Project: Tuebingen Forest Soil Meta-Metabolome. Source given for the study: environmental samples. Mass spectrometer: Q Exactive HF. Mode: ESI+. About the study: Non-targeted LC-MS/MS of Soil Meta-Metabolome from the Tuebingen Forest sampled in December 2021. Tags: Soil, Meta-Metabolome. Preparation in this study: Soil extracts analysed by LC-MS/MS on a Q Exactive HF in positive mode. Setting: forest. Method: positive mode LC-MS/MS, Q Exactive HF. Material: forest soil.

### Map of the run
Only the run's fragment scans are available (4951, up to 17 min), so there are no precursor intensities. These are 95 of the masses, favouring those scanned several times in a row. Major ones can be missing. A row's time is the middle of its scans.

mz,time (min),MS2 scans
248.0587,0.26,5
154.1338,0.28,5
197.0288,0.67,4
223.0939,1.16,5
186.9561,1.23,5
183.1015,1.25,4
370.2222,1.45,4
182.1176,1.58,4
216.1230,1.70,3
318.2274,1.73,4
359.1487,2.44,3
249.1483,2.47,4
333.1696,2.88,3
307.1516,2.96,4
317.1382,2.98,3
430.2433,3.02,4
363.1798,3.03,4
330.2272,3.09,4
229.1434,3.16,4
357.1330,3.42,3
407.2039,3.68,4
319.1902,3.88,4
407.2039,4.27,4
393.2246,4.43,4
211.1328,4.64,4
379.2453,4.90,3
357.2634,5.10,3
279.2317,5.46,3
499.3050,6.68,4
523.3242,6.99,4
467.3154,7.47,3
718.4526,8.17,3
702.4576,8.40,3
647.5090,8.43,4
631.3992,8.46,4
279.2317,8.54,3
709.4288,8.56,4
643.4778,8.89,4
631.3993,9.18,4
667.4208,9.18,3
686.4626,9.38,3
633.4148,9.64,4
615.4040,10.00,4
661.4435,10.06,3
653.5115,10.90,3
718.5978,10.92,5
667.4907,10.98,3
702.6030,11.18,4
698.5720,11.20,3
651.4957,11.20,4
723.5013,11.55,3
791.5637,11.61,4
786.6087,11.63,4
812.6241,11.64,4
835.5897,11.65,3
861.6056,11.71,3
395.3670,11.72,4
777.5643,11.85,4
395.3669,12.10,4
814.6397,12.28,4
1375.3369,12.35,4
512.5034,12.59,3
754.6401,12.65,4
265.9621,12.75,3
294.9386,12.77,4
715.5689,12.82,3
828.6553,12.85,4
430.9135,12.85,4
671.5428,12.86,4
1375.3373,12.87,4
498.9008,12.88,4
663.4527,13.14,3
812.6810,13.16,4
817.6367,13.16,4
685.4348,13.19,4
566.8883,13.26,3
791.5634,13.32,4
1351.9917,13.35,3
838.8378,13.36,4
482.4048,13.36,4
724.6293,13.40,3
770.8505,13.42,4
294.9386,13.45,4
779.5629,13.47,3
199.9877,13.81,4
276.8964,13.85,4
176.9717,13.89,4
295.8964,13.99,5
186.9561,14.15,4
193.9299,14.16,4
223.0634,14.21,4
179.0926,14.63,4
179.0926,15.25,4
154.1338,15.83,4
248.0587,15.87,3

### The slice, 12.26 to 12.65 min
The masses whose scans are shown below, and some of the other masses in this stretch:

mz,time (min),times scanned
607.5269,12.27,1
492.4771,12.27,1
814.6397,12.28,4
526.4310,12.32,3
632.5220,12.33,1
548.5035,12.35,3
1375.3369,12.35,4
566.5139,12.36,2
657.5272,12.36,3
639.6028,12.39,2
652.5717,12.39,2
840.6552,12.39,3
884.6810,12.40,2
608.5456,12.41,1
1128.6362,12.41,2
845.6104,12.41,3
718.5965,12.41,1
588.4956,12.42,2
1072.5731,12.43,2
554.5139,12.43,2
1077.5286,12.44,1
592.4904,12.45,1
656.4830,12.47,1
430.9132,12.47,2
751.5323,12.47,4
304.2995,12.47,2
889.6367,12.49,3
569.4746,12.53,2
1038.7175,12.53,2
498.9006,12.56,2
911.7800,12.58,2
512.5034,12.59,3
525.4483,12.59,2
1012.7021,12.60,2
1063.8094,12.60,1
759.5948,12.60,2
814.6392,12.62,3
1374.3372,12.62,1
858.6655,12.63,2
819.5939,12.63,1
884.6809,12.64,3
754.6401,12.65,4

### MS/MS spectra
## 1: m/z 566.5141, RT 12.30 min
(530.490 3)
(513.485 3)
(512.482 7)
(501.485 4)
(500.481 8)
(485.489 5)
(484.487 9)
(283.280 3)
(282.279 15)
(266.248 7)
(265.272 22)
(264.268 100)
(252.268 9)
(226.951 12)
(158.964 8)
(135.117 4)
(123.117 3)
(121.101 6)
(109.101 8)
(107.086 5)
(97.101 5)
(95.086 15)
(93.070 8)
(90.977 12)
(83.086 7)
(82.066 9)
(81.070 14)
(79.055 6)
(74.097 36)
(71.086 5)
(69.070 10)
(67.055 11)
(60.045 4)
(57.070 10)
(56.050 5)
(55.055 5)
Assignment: Likely the lipid Cer 35:2;O3 (C35H67NO4, [M+H]+).
Peak assignments:
- 55.055 C4H7+
- 56.050 C3H6N+
- 57.070 C4H9+
- 67.055 C5H7+
- 69.070 C5H9+
- 71.086 C5H11+
- 74.097 C4H12N+
- 79.055 C6H7+
- 81.070 C6H9+
- 82.066 C5H8N+
- 83.086 C6H11+
- 93.070 C7H9+
- 95.086 C7H11+
- 97.101 C7H13+
- 107.086 C8H11+
- 109.101 C8H13+
- 252.268 C17H34N+
- 264.268 C18H34N+
- 266.248 C17H32NO+
- 282.279 C18H36NO+
- 484.487 C34H62N+
- 512.482 C35H62NO+

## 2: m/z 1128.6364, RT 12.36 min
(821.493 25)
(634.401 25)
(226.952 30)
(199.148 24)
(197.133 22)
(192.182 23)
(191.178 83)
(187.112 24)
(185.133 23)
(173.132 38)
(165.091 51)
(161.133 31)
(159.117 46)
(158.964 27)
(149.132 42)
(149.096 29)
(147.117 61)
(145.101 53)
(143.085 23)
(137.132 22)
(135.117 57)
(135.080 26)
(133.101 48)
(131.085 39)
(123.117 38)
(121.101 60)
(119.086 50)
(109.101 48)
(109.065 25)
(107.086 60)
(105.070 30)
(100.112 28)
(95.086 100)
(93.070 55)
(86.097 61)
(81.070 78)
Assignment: Small ions: 161.133 C12H17+, 149.132 C11H17+, 135.080 C9H11O+, 119.086 C9H11+, 109.101 C8H13+, 109.065 C7H9O+, 107.086 C8H11+, 105.070 C8H9+, 100.112 C6H14N+, 95.086 C7H11+, 93.070 C7H9+, 86.097 C5H12N+, 81.070 C6H9+. Possible markers: 86.097 (leucine or isoleucine immonium).

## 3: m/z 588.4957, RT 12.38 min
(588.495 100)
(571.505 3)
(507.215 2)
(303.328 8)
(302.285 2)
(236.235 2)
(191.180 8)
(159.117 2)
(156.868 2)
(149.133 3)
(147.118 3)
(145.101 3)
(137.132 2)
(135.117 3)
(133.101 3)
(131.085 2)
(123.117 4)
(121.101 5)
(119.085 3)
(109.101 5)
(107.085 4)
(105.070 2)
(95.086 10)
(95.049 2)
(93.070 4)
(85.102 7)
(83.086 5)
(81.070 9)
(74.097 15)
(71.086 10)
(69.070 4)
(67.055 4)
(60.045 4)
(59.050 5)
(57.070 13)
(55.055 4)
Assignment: Appears at about the same time as scan 1, and the two masses fit one molecule, C35H67NO4, as [M+H]+ there and [M+Na]+ here. Likely the lipid Cer 35:2;O3 (C35H67NO4, [M+Na]+). Another ion of the same compound would help confirm this.
Peak assignments:
- 55.055 C4H7+
- 57.070 C4H9+
- 59.050 C3H7O+
- 60.045 C2H6NO+
- 67.055 C5H7+
- 69.070 C5H9+
- 71.086 C5H11+
- 74.097 C4H12N+
- 81.070 C6H9+
- 83.086 C6H11+
- 85.102 C6H13+
- 93.070 C7H9+
- 95.049 C6H7O+
- 95.086 C7H11+
- 105.070 C8H9+
- 107.085 C8H11+
- 109.101 C8H13+
- 119.085 C9H11+
- 137.132 C10H17+
- 149.133 C11H17+
- 191.180 C14H23+
- 236.235 C14H31NNa+
- 302.285 C21H36N+
- 588.495 C35H67NNaO4+ (precursor)

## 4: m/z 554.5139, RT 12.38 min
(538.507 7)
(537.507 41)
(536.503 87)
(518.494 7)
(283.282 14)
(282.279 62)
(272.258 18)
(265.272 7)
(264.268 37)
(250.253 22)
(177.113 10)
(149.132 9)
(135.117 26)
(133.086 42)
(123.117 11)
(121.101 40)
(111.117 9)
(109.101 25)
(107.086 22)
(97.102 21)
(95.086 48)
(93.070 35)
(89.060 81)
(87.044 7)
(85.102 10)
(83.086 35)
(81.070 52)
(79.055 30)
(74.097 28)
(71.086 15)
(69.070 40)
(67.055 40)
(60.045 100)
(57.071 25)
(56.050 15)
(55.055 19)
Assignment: C34H68NO4+; most likely C34H67NO4 as [M+H]+. No structure assigned.
Peak assignments:
- 55.055 C4H7+
- 56.050 C3H6N+
- 57.071 C4H9+
- 60.045 C2H6NO+
- 67.055 C5H7+
- 69.070 C5H9+
- 71.086 C5H11+
- 74.097 C4H12N+
- 79.055 C6H7+
- 81.070 C6H9+
- 83.086 C6H11+
- 85.102 C6H13+
- 87.044 C4H7O2+
- 93.070 C7H9+
- 95.086 C7H11+
- 97.102 C7H13+
- 107.086 C8H11+
- 109.101 C8H13+
- 111.117 C8H15+
- 149.132 C11H17+
- 250.253 C17H32N+
- 264.268 C18H34N+
- 282.279 C18H36NO+
- 518.494 C34H64NO2+
- 536.503 C34H66NO3+

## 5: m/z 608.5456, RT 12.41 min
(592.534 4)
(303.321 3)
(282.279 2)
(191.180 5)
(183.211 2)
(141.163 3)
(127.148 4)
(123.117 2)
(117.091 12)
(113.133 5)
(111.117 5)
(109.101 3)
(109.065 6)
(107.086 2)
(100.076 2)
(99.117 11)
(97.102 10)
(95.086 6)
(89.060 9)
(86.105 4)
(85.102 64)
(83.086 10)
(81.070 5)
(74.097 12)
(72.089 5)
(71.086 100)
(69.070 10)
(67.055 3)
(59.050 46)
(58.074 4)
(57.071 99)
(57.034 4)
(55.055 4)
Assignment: Small ions: 117.091 C6H13O2+, 113.133 C8H17+, 111.117 C8H15+, 109.065 C7H9O+, 99.117 C7H15+, 97.102 C7H13+, 95.086 C7H11+, 89.060 C4H9O2+, 85.102 C6H13+, 83.086 C6H11+, 74.097 C4H12N+, 71.086 C5H11+, 69.070 C5H9+.

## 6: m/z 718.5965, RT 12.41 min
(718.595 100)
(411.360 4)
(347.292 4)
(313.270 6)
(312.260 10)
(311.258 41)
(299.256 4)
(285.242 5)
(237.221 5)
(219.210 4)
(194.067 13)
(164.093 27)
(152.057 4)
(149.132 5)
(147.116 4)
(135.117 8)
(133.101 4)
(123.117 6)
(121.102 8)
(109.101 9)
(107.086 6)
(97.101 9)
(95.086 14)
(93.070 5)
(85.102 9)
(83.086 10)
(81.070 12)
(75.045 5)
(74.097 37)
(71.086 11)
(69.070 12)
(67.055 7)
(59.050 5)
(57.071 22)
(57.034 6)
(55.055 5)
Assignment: Small ions: 164.093 C7H10N5+, 149.132 C11H17+, 109.101 C8H13+, 107.086 C8H11+, 97.101 C7H13+, 95.086 C7H11+, 93.070 C7H9+, 85.102 C6H13+, 83.086 C6H11+, 81.070 C6H9+, 75.045 C3H7O2+, 74.097 C4H12N+, 71.086 C5H11+, 69.070 C5H9+, 67.055 C5H7+, 59.050 C3H7O+.

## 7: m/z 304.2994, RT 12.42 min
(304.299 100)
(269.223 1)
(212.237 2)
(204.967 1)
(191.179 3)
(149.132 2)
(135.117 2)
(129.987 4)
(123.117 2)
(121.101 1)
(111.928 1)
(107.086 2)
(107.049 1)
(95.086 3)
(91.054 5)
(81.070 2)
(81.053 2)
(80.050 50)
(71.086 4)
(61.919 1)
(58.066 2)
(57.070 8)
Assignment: Tentatively Benzododecinium, CCCCCCCCCCCC[N+](C)(C)Cc1ccccc1 or a related isomer (C21H38N, [M]+).
Peak assignments:
- 57.070 C4H9+
- 71.086 C5H11+
- 80.050 C5H6N+
- 91.054 C7H7+
- 95.086 C7H11+
- 304.299 C21H38N+ (precursor)

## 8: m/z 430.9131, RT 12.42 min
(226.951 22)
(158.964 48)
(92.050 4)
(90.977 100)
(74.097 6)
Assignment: Reads as salt cluster ion.

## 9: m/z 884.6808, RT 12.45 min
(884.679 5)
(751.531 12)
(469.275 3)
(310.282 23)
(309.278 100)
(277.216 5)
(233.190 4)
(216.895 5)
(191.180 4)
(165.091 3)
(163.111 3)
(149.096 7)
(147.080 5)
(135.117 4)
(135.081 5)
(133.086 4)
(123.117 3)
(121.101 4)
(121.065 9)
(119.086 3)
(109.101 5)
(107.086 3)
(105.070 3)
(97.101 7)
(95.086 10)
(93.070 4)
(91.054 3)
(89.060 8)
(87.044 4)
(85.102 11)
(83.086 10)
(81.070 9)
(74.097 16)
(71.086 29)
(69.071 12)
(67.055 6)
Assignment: C50H94NO11+; most likely C50H90O11 as [M+NH4]+. No structure assigned.
Possible structures for C50H90O11 [M+NH4]+ (probability):
- CCCCCCCCC=CCCCCCCCC(=O)OCCOCCOCCOCCOCCOCCOCCOCCOCCOc1ccc(CCCCCCCC)cc1 (in silico) (0.20)
- not listed (0.80)
Peak assignments:
- 67.055 C5H7+
- 69.071 C5H9+
- 71.086 C5H11+
- 81.070 C6H9+
- 83.086 C6H11+
- 85.102 C6H13+
- 93.070 C7H9+
- 95.086 C7H11+
- 97.101 C7H13+
- 109.101 C8H13+
- 121.065 C8H9O+
- 135.081 C9H11O+
- 147.080 C10H11O+
- 191.180 C14H23+
- 277.216 C18H29O2+
- 309.278 C20H37O2+
- 884.679 C50H94NO11+ (precursor)

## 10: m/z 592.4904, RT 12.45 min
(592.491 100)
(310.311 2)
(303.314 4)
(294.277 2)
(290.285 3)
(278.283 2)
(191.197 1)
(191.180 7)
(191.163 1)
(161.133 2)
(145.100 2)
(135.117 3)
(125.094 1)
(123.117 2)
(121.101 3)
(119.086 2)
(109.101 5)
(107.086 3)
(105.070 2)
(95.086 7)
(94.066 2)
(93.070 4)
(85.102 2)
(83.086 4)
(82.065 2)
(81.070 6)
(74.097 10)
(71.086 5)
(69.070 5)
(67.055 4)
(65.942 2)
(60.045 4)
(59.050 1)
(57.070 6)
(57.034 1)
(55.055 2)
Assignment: Small ions: 161.133 C12H17+, 119.086 C9H11+, 109.101 C8H13+, 107.086 C8H11+, 105.070 C8H9+, 95.086 C7H11+, 94.066 C6H8N+, 93.070 C7H9+, 83.086 C6H11+, 82.065 C5H8N+, 81.070 C6H9+, 71.086 C5H11+, 69.070 C5H9+, 67.055 C5H7+, 57.070 C4H9+.

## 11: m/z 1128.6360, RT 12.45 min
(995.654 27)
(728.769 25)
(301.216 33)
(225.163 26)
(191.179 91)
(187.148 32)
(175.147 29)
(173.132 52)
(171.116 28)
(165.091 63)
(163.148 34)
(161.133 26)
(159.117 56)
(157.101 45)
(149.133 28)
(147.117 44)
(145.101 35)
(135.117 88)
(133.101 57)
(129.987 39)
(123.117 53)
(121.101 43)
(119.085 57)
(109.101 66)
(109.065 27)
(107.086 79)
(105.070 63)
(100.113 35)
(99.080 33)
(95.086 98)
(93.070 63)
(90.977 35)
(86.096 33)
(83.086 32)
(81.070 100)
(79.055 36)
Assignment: Small ions: 163.148 C12H19+, 161.133 C12H17+, 149.133 C11H17+, 109.101 C8H13+, 109.065 C7H9O+, 107.086 C8H11+, 105.070 C8H9+, 100.113 C6H14N+, 99.080 C6H11O+, 95.086 C7H11+, 93.070 C7H9+, 86.096 C5H12N+, 83.086 C6H11+, 81.070 C6H9+, 79.055 C6H7+. Possible markers: 86.096 (leucine or isoleucine immonium).

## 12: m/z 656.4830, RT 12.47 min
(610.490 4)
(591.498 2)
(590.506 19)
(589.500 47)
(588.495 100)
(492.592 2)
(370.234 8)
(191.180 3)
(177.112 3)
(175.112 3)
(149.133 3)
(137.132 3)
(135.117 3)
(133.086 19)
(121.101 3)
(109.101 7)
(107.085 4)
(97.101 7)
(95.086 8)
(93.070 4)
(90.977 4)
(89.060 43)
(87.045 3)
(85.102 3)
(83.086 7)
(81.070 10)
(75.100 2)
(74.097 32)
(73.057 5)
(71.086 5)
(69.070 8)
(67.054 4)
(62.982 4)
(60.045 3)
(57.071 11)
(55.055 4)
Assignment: Small ions: 109.101 C8H13+, 97.101 C7H13+, 95.086 C7H11+, 89.060 C4H9O2+, 83.086 C6H11+, 81.070 C6H9+, 71.086 C5H11+, 69.070 C5H9+. Possible markers: 89.060 (polyethylene glycol unit).

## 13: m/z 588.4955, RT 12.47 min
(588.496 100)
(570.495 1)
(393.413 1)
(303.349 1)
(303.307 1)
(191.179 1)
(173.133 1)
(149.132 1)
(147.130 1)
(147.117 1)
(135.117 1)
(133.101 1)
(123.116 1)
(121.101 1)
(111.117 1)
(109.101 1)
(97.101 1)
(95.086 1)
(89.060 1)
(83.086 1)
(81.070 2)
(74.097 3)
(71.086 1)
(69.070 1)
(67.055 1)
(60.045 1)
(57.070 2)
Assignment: Elutes with scan 1, and the two masses fit one molecule, C35H67NO4, as [M+H]+ there and [M+Na]+ here. Going by this scan only: Small ions: 149.132 C11H17+, 111.117 C8H15+, 109.101 C8H13+, 97.101 C7H13+, 95.086 C7H11+, 89.060 C4H9O2+, 83.086 C6H11+, 81.070 C6H9+, 71.086 C5H11+, 69.070 C5H9+. Possible markers: 89.060 (polyethylene glycol unit).

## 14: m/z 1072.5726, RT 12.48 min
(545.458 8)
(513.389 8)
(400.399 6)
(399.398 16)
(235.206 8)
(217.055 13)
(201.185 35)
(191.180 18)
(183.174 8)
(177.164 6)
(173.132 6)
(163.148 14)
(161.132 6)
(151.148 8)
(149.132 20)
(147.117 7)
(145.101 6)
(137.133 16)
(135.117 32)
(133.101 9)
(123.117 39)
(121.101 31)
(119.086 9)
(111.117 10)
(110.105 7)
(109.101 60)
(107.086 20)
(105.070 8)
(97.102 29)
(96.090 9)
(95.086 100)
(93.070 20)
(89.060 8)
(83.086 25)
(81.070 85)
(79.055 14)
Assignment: Small ions: 163.148 C12H19+, 161.132 C12H17+, 151.148 C11H19+, 149.132 C11H17+, 137.133 C10H17+, 119.086 C9H11+, 111.117 C8H15+, 109.101 C8H13+, 107.086 C8H11+, 105.070 C8H9+, 97.102 C7H13+, 95.086 C7H11+, 93.070 C7H9+, 89.060 C4H9O2+, 81.070 C6H9+, 79.055 C6H7+.

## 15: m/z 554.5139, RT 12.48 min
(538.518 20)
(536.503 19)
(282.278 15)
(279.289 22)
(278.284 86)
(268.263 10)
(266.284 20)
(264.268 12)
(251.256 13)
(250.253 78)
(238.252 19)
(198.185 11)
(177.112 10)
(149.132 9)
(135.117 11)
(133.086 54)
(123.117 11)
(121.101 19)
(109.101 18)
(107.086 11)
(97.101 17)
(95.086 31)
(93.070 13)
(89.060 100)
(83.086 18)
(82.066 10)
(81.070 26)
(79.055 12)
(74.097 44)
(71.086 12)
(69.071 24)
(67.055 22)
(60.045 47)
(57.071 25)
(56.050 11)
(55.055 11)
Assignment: C34H68NO4+; most likely C34H67NO4 as [M+H]+. No structure assigned.
Peak assignments:
- 55.055 C4H7+
- 56.050 C3H6N+
- 57.071 C4H9+
- 60.045 C2H6NO+
- 67.055 C5H7+
- 69.071 C5H9+
- 71.086 C5H11+
- 74.097 C4H12N+
- 79.055 C6H7+
- 81.070 C6H9+
- 82.066 C5H8N+
- 83.086 C6H11+
- 93.070 C7H9+
- 95.086 C7H11+
- 97.101 C7H13+
- 107.086 C8H11+
- 109.101 C8H13+
- 149.132 C11H17+
- 198.185 C12H24NO+
- 250.253 C17H32N+
- 266.284 C18H36N+
- 278.284 C19H36N+
- 536.503 C34H66NO3+

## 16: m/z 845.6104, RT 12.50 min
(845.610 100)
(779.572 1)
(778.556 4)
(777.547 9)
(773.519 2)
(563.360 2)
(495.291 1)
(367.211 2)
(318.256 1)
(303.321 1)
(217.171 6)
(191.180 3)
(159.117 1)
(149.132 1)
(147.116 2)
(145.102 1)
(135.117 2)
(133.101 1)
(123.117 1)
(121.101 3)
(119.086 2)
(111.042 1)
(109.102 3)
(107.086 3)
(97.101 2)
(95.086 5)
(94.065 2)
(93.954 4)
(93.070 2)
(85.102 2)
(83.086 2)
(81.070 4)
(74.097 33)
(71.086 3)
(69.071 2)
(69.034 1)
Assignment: Small ions: 119.086 C9H11+, 109.102 C8H13+, 107.086 C8H11+, 97.101 C7H13+, 95.086 C7H11+, 94.065 C6H8N+, 93.070 C7H9+, 81.070 C6H9+.

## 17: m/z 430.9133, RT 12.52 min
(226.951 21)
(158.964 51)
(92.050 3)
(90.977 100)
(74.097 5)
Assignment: Reads as salt cluster ion.

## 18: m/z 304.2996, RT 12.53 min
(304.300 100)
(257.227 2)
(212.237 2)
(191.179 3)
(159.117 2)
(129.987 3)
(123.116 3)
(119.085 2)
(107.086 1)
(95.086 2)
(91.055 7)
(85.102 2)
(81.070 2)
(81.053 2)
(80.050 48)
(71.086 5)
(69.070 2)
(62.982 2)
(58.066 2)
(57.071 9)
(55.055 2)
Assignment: Cetylpyridinium, CCCCCCCCCCCCCCCC[n+]1ccccc1 or a close isomer (C21H38N, [M]+). Class: Pyridines and derivatives.
Peak assignments:
- 57.071 C4H9+
- 58.066 C3H8N+
- 69.070 C5H9+
- 71.086 C5H11+
- 80.050 C5H6N+
- 85.102 C6H13+
- 91.055 C7H7+
- 191.179 C14H23+
- 304.300 C21H38N+ (precursor)

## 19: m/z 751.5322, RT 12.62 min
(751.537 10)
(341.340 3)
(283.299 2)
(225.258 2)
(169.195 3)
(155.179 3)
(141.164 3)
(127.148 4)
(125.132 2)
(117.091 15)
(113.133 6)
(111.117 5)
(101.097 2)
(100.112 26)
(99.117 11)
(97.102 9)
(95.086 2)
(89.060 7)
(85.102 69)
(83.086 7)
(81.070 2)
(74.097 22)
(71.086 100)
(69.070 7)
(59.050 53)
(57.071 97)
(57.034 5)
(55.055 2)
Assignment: Small ions: 117.091 C6H13O2+, 113.133 C8H17+, 111.117 C8H15+, 100.112 C6H14N+, 99.117 C7H15+, 97.102 C7H13+, 89.060 C4H9O2+, 85.102 C6H13+, 83.086 C6H11+, 74.097 C4H12N+, 71.086 C5H11+.

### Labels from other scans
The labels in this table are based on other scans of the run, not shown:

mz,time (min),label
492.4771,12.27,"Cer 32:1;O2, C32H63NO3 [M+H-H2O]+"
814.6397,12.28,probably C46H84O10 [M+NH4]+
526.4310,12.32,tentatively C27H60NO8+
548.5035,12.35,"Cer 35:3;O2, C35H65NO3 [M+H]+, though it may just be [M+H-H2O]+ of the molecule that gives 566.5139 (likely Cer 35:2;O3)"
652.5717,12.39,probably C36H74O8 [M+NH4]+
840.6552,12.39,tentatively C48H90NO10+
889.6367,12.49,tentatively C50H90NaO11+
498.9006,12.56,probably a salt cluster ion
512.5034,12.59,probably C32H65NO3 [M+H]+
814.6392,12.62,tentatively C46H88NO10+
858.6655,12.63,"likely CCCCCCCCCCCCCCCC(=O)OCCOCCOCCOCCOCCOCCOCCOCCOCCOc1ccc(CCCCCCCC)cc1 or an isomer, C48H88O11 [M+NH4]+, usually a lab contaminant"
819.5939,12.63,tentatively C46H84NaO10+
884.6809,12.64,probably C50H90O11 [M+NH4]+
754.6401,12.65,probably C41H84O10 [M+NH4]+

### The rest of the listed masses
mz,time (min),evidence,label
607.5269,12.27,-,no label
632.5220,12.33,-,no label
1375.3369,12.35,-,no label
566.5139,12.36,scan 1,"likely Cer 35:2;O3, C35H67NO4 [M+H]+"
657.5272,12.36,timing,probably [M+Na]+ of the molecule that gives 652.5717 (C36H74O8)
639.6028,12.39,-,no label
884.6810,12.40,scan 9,probably C50H90O11 [M+NH4]+
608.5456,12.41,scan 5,no label
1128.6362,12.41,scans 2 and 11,no label
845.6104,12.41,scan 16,no label
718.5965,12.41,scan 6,no label
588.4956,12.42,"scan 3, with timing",probably [M+Na]+ of the molecule that gives 566.5139 (likely Cer 35:2;O3)
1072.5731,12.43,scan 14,no label
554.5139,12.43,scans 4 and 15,probably C34H67NO4 [M+H]+
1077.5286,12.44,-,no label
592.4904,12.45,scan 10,no label
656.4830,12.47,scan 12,no label
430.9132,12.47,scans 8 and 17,probably a salt cluster ion
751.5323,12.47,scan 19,no label
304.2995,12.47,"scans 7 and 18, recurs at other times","Cetylpyridinium or an isomer, C21H38N [M]+, usually a lab contaminant (perhaps background, or a peak's tail)"
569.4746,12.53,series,"likely an ethoxylated polymer, in a series 44.026 Da apart in neutral mass"
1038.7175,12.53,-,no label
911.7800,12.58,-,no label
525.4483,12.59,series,"likely an ethoxylated polymer, in a series 44.026 Da apart in neutral mass"
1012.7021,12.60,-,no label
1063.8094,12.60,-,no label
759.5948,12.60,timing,probably [M+Na]+ of the molecule that gives 754.6401 (C41H84O10)
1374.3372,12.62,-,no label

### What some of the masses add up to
- At 12.36 min, 2 masses probably come from one molecule, likely Cer 35:2;O3 (C35H67NO4): 566.5139 [M+H]+ and 588.4956 [M+Na]+.
- At 12.39 min, 2 masses probably come from one molecule, C36H74O8: 652.5717 [M+NH4]+ and 657.5272 [M+Na]+.
- At 12.65 min, 2 masses probably come from one molecule, C41H84O10: 754.6401 [M+NH4]+ and 759.5948 [M+Na]+.